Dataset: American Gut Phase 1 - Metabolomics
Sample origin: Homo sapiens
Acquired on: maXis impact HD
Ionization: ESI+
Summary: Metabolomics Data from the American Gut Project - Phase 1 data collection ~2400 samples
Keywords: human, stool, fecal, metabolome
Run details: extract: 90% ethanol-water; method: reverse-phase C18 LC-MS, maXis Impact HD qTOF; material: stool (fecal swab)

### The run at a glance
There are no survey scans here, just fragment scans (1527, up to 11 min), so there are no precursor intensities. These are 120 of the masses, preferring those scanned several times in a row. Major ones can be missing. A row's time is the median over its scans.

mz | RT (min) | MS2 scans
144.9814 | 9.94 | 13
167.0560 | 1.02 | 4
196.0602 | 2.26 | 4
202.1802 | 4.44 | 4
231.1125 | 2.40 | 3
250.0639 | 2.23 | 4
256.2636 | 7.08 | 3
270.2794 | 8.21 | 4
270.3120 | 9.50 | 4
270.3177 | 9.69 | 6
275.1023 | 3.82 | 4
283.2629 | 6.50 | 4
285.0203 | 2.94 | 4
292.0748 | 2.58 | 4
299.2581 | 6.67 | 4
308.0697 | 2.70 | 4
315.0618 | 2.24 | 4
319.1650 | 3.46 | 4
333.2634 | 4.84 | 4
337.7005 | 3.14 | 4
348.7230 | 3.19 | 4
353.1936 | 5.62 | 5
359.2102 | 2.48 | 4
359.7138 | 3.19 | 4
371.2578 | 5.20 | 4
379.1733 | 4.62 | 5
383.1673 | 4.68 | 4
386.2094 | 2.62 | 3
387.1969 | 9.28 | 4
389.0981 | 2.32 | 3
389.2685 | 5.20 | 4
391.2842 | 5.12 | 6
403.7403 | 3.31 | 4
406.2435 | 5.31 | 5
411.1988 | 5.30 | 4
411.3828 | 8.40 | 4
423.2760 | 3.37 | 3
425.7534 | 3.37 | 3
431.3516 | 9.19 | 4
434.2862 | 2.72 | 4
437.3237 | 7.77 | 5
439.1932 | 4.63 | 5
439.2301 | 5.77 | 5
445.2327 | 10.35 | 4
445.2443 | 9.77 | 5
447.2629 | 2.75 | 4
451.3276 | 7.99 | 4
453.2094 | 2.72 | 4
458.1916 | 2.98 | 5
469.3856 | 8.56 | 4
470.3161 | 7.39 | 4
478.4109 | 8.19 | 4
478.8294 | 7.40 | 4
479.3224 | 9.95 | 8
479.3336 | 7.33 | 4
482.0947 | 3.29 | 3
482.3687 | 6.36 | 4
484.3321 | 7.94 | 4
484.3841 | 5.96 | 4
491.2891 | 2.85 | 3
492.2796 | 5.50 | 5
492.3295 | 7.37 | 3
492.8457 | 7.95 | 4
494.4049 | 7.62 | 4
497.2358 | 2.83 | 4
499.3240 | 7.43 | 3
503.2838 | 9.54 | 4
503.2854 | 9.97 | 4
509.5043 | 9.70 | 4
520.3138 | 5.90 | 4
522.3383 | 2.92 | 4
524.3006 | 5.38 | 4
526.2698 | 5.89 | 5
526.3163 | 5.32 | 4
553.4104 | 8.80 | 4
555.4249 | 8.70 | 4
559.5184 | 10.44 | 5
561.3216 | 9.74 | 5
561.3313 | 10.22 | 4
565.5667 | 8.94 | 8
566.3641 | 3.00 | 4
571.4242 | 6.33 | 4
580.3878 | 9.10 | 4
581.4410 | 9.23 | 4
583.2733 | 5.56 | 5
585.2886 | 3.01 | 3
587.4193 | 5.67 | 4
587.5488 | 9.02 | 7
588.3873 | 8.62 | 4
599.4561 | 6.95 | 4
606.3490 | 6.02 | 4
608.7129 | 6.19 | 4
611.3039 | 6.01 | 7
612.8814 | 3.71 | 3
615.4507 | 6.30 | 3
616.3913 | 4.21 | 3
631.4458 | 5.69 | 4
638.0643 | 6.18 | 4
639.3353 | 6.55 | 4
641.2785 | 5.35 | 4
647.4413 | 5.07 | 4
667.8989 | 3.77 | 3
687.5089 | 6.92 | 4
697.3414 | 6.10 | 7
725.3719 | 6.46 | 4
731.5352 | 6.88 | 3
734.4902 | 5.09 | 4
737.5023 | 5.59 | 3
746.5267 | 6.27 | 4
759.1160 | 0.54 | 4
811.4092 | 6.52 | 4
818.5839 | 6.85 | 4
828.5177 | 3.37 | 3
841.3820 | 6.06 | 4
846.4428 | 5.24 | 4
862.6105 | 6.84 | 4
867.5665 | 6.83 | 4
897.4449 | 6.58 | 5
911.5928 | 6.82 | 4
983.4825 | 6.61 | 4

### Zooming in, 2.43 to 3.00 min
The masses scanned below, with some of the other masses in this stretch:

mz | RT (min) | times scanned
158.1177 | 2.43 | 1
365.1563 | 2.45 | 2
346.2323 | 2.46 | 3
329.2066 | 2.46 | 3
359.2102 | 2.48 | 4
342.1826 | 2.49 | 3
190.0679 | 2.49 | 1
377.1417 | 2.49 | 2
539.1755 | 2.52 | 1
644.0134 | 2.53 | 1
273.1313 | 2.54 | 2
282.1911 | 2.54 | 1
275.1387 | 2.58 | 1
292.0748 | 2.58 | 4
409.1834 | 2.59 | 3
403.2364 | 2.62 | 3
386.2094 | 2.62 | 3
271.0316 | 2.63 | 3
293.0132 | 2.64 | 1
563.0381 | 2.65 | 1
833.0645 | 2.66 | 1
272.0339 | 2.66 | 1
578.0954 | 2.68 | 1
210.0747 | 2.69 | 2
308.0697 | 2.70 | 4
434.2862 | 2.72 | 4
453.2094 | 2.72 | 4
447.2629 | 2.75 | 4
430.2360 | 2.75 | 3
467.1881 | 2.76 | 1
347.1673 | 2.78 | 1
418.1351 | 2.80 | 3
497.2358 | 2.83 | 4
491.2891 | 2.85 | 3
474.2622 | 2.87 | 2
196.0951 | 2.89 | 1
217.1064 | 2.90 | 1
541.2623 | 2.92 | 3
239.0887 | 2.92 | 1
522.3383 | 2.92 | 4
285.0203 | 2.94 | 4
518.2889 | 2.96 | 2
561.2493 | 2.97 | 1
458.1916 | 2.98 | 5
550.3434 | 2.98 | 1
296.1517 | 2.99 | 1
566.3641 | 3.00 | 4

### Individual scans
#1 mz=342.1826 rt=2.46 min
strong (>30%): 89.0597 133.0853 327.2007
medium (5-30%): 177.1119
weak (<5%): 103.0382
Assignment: Reads as magnesium adduct ion (MgC18H28N3S+). Estimated probability 0.64.

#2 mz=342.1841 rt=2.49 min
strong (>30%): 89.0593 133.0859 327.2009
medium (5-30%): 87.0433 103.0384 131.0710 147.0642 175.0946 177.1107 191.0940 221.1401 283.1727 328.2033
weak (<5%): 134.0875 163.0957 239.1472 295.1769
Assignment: Reads as magnesium adduct ion (MgC18H28N3S+). Estimated probability 0.64.

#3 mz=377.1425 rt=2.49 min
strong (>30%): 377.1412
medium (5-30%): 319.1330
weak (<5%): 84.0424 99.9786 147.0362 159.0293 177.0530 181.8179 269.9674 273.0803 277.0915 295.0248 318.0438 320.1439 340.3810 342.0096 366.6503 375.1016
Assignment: Best ion formula, uncertain: C14H26NaO10+. This scan alone may not settle the call.

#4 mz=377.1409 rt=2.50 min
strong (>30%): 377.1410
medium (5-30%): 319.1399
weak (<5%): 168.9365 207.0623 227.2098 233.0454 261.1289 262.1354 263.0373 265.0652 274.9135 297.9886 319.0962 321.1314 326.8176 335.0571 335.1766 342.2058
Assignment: Best ion formula, uncertain: C14H26NaO10+. This scan alone may not settle the call.

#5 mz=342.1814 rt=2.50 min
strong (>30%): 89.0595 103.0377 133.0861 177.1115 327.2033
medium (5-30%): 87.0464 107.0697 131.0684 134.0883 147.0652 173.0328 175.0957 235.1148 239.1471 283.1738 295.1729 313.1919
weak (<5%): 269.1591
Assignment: Reads as magnesium adduct ion (MgC18H28N3S+). Estimated probability 0.64.

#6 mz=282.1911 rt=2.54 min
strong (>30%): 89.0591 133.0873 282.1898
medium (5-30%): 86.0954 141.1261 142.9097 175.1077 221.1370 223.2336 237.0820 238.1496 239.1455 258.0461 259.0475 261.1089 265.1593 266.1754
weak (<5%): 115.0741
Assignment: The ion is C12H28NO6+. This scan alone may not settle the call.

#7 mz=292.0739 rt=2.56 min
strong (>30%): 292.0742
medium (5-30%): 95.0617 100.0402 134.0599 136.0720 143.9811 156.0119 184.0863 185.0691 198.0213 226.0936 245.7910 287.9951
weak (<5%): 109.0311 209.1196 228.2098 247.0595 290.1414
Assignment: Ion C13H14N3O3S+, likely [M+H]+ of C13H13N3O3S; structure open.

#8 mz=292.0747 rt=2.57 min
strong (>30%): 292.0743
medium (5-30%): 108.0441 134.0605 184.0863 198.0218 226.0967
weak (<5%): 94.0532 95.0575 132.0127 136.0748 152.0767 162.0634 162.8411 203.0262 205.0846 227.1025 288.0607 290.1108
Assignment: [M+H]+ of C13H13N3O3S, probably CC(=O)Nc1ccc(S(=O)(=O)Nc2ccccn2)cc1. Estimated probability 0.79. Likely class: Benzene and substituted derivatives.
Assigned peaks:
  292.0743 precursor
  226.0967 C13H12N3O+
  205.0846 C12H13O3+
  203.0262 C10H7N2OS+
  198.0218 C8H8NO3S+ from *S(=O)(=O)c1ccc(NC(C)=O)cc1
  184.0863 C11H10N3+
  136.0748 C8H10NO+ from *c1ccc(NC(C)=O)cc1
  134.0605 C8H8NO+ from *c1ccc(NC(C)=O)cc1
  108.0441 C6H6NO+
  94.0532 C5H6N2+•
Ranked candidates for C13H13N3O3S [M+H]+:
  CC(=O)Nc1ccc(S(=O)(=O)Nc2ccccn2)cc1 (0.79)
  not listed (0.21)

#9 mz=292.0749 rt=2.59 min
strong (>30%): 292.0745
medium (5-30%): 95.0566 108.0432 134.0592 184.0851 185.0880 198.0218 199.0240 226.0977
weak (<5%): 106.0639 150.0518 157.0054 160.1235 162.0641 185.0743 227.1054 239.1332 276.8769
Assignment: Ion C13H14N3O3S+, likely [M+H]+ of C13H13N3O3S; structure open. Estimated probability 0.93. Likely class: Benzene and substituted derivatives. This scan alone may not settle the call.
Assigned peaks:
  292.0745 precursor
  227.1054 C13H13N3O+•
  226.0977 C13H12N3O+
  198.0218 C8H8NO3S+
  157.0054 C5H5N2O2S+
  134.0592 C8H8NO+
  108.0432 C6H6NO+
Ranked candidates for C13H13N3O3S [M+H]+:
  CC(=O)Nc1ccc(S(=O)(=O)Nc2ccccn2)cc1 (0.44)
  not listed (0.56)

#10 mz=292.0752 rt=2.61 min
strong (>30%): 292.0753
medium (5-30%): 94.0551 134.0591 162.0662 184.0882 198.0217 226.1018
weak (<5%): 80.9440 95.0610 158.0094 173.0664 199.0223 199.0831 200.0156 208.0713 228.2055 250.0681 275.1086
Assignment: Ion C13H14N3O3S+, likely [M+H]+ of C13H13N3O3S; structure open.

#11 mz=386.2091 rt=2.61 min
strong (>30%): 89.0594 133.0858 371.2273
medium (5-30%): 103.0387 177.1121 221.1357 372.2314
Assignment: Reads as magnesium adduct ion (MgC13H34N2O9+). This scan alone may not settle the call. Estimated probability 0.72.

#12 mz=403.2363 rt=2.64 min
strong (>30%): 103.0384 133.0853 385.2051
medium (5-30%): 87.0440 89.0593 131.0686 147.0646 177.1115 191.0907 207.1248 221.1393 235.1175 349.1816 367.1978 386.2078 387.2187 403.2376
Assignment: Reads as magnesium adduct ion (MgC14H36N4O6Na+). Estimated probability 0.73.

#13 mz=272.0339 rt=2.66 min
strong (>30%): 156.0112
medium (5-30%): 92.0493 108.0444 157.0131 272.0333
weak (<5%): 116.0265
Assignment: Tentatively sulfamethizole, Cc1nnc(NS(=O)(=O)c2ccc(N)cc2)s1 (C9H10N4O2S2, [M+H]+). The selected precursor is its M+1 isotope peak. Estimated probability 0.58.

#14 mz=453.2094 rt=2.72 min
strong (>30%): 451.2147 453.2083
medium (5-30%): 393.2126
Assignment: Best ion formula, uncertain: C21H34NaO9+.

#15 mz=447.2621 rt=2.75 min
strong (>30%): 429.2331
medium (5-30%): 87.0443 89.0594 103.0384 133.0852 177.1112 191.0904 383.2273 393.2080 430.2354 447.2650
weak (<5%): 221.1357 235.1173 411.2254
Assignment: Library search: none. No confident formula. By mass alone: 103.0384 C4H7O3+, 89.0594 C4H9O2+, 87.0443 C4H7O2+.

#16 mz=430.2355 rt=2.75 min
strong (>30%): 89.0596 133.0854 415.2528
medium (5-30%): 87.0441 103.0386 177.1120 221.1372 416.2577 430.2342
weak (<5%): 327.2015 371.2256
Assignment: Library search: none. No confident formula. By mass alone: 103.0386 C4H7O3+, 89.0596 C4H9O2+, 87.0441 C4H7O2+.

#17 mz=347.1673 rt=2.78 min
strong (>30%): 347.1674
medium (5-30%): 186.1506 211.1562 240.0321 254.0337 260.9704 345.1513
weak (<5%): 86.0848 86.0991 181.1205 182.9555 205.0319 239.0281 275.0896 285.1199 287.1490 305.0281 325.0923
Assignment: Best ion formula, uncertain: C14H28NaO8+. This ion alone may not settle the call.

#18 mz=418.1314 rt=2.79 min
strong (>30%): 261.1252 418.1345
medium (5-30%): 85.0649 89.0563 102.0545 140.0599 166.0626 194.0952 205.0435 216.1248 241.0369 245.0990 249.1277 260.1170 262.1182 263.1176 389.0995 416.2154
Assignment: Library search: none. No confident formula. By mass alone: 102.0545 C4H8NO2+, 85.0649 C5H9O+.

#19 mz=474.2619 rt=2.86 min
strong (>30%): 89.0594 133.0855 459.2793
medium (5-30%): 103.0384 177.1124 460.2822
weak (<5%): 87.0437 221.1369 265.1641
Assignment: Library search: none. No confident formula. By mass alone: 103.0384 C4H7O3+, 89.0594 C4H9O2+.

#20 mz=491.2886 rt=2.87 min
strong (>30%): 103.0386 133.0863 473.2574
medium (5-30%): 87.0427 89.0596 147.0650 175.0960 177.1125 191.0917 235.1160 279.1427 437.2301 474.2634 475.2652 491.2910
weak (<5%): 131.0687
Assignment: Best ion formula, uncertain: C28H44O5P+. This spectrum alone may not be enough to confirm it.

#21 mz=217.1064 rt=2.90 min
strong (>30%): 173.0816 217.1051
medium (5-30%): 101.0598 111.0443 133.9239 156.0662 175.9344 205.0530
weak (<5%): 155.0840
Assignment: The ion is C10H17O5+. This scan alone may not settle the call.

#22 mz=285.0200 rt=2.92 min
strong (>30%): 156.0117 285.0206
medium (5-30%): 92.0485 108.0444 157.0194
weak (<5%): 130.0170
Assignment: [M+H]+ of C10H9ClN4O2S, probably Sulfachloropyridazine, Nc1ccc(S(=O)(=O)Nc2ccc(Cl)nn2)cc1. Estimated probability 0.90. Likely class: Benzene and substituted derivatives.
Assigned peaks:
  285.0206 precursor
  156.0117 C6H6NO2S+ from *S(=O)(=O)c1ccc(N)cc1
  130.0170 C4H5ClN3+ from *Nc1ccc(Cl)nn1
  108.0444 C6H6NO+
  92.0485 C6H6N+ from *c1ccc(N)cc1
Ranked candidates for C10H9ClN4O2S [M+H]+:
  Sulfachloropyridazine, Nc1ccc(S(=O)(=O)Nc2ccc(Cl)nn2)cc1 (0.90)
  Sulfaclozine, Nc1ccc(S(=O)(=O)Nc2cncc(Cl)n2)cc1 (0.04)
  not listed (0.06)

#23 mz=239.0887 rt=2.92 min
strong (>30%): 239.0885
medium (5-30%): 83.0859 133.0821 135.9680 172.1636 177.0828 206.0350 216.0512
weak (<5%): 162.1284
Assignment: The ion is C10H16NaO5+. This ion alone may not settle the call.

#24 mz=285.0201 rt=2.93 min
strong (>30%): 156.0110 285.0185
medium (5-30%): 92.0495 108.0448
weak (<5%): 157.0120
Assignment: [M+H]+ of C10H9ClN4O2S, probably Sulfachloropyridazine, Nc1ccc(S(=O)(=O)Nc2ccc(Cl)nn2)cc1. Estimated probability 0.89. Likely class: Benzene and substituted derivatives.
Assigned peaks:
  285.0185 precursor
  156.0110 C6H6NO2S+ from *S(=O)(=O)c1ccc(N)cc1
  108.0448 C6H6NO+
  92.0495 C6H6N+ from *c1ccc(N)cc1
Ranked candidates for C10H9ClN4O2S [M+H]+:
  Sulfachloropyridazine, Nc1ccc(S(=O)(=O)Nc2ccc(Cl)nn2)cc1 (0.89)
  Sulfaclozine, Nc1ccc(S(=O)(=O)Nc2cncc(Cl)n2)cc1 (0.04)
  not listed (0.07)

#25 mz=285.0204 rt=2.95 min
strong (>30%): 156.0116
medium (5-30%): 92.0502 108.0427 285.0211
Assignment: Tentatively Sulfachloropyridazine, Nc1ccc(S(=O)(=O)Nc2ccc(Cl)nn2)cc1 (C10H9ClN4O2S, [M+H]+). Estimated probability 0.54. Likely class: Benzene and substituted derivatives. This scan alone may not settle the call.
Assigned peaks:
  285.0211 precursor
  156.0116 C6H6NO2S+
  108.0427 C4H4N4+•
  92.0502 C6H6N+
Ranked candidates for C10H9ClN4O2S [M+H]+:
  Sulfachloropyridazine, Nc1ccc(S(=O)(=O)Nc2ccc(Cl)nn2)cc1 (0.54)
  Sulfaclozine, Nc1ccc(S(=O)(=O)Nc2cncc(Cl)n2)cc1 (0.26)
  not listed (0.20)

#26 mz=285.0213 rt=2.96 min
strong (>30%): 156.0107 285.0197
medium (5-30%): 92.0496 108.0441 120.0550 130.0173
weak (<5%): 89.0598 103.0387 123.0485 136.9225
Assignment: [M+H]+ of C10H9ClN4O2S, probably Sulfachloropyridazine, Nc1ccc(S(=O)(=O)Nc2ccc(Cl)nn2)cc1. Estimated probability 0.86. Likely class: Benzene and substituted derivatives.
Assigned peaks:
  285.0197 precursor
  156.0107 C6H6NO2S+ from *S(=O)(=O)c1ccc(N)cc1
  130.0173 C4H5ClN3+ from *Nc1ccc(Cl)nn1
  120.0550 C6H6N3+
  108.0441 C6H6NO+
  92.0496 C6H6N+ from *c1ccc(N)cc1
Ranked candidates for C10H9ClN4O2S [M+H]+:
  Sulfachloropyridazine, Nc1ccc(S(=O)(=O)Nc2ccc(Cl)nn2)cc1 (0.86)
  Sulfaclozine, Nc1ccc(S(=O)(=O)Nc2cncc(Cl)n2)cc1 (0.04)
  not listed (0.10)

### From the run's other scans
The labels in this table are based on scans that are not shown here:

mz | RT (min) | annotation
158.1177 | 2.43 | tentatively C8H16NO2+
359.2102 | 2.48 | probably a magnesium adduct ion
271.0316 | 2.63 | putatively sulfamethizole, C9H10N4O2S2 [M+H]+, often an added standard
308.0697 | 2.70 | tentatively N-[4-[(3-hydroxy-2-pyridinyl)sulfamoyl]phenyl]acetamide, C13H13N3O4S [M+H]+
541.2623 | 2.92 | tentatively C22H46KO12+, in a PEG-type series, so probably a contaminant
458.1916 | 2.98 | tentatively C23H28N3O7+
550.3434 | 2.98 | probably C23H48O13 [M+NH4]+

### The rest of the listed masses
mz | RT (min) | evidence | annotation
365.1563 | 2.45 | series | probably an ethoxylated polymer, in a series with steps of C2H4O
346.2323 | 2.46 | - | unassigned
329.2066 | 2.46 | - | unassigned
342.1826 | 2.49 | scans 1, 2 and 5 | probably a magnesium adduct ion, in a PEG-type series, so probably a contaminant
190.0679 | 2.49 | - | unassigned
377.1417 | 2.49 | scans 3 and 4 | tentatively C14H26NaO10+
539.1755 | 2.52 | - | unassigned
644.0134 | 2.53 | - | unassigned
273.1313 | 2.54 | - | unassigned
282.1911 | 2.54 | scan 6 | probably C12H28NO6+
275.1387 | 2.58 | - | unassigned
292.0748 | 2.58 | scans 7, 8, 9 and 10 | likely CC(=O)Nc1ccc(S(=O)(=O)Nc2ccccn2)cc1, C13H13N3O3S [M+H]+
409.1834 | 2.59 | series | probably an ethoxylated polymer, in a series with steps of C2H4O
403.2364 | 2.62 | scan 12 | probably a magnesium adduct ion
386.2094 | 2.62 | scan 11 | probably a magnesium adduct ion, in a PEG-type series, so probably a contaminant
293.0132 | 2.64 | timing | probably [M+Na]+ of the molecule that gives 271.0316 (putatively sulfamethizole), often an added standard
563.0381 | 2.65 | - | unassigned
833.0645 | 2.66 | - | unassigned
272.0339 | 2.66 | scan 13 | perhaps an isotope peak of C9H11N4O2S2+
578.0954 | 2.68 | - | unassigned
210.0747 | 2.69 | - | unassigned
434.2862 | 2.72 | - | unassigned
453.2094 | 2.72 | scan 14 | tentatively C21H34NaO9+, in a PEG-type series, so probably a contaminant
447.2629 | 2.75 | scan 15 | unassigned
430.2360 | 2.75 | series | probably an ethoxylated polymer, in a series with steps of C2H4O
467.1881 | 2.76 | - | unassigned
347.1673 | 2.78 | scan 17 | tentatively C14H28NaO8+
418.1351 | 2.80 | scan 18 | unassigned
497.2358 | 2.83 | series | probably an ethoxylated polymer, in a series with steps of C2H4O
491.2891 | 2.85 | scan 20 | tentatively C28H44O5P+
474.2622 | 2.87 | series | probably an ethoxylated polymer, in a series with steps of C2H4O
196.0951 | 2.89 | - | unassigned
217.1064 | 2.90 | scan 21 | probably C10H17O5+
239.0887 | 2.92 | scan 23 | probably C10H16NaO5+
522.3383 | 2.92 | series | probably an ethoxylated polymer, in a series with steps of C2H4O
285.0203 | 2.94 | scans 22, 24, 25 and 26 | likely Sulfachloropyridazine, C10H9ClN4O2S [M+H]+, often an added standard
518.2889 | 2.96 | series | probably an ethoxylated polymer, in a series with steps of C2H4O
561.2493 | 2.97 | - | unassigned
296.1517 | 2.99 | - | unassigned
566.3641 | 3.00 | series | probably an ethoxylated polymer, in a series with steps of C2H4O

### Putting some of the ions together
- At 2.63 min, 2 masses probably come from one molecule, putatively sulfamethizole (C9H10N4O2S2), often an added standard: 271.0316 [M+H]+ and 293.0132 [M+Na]+.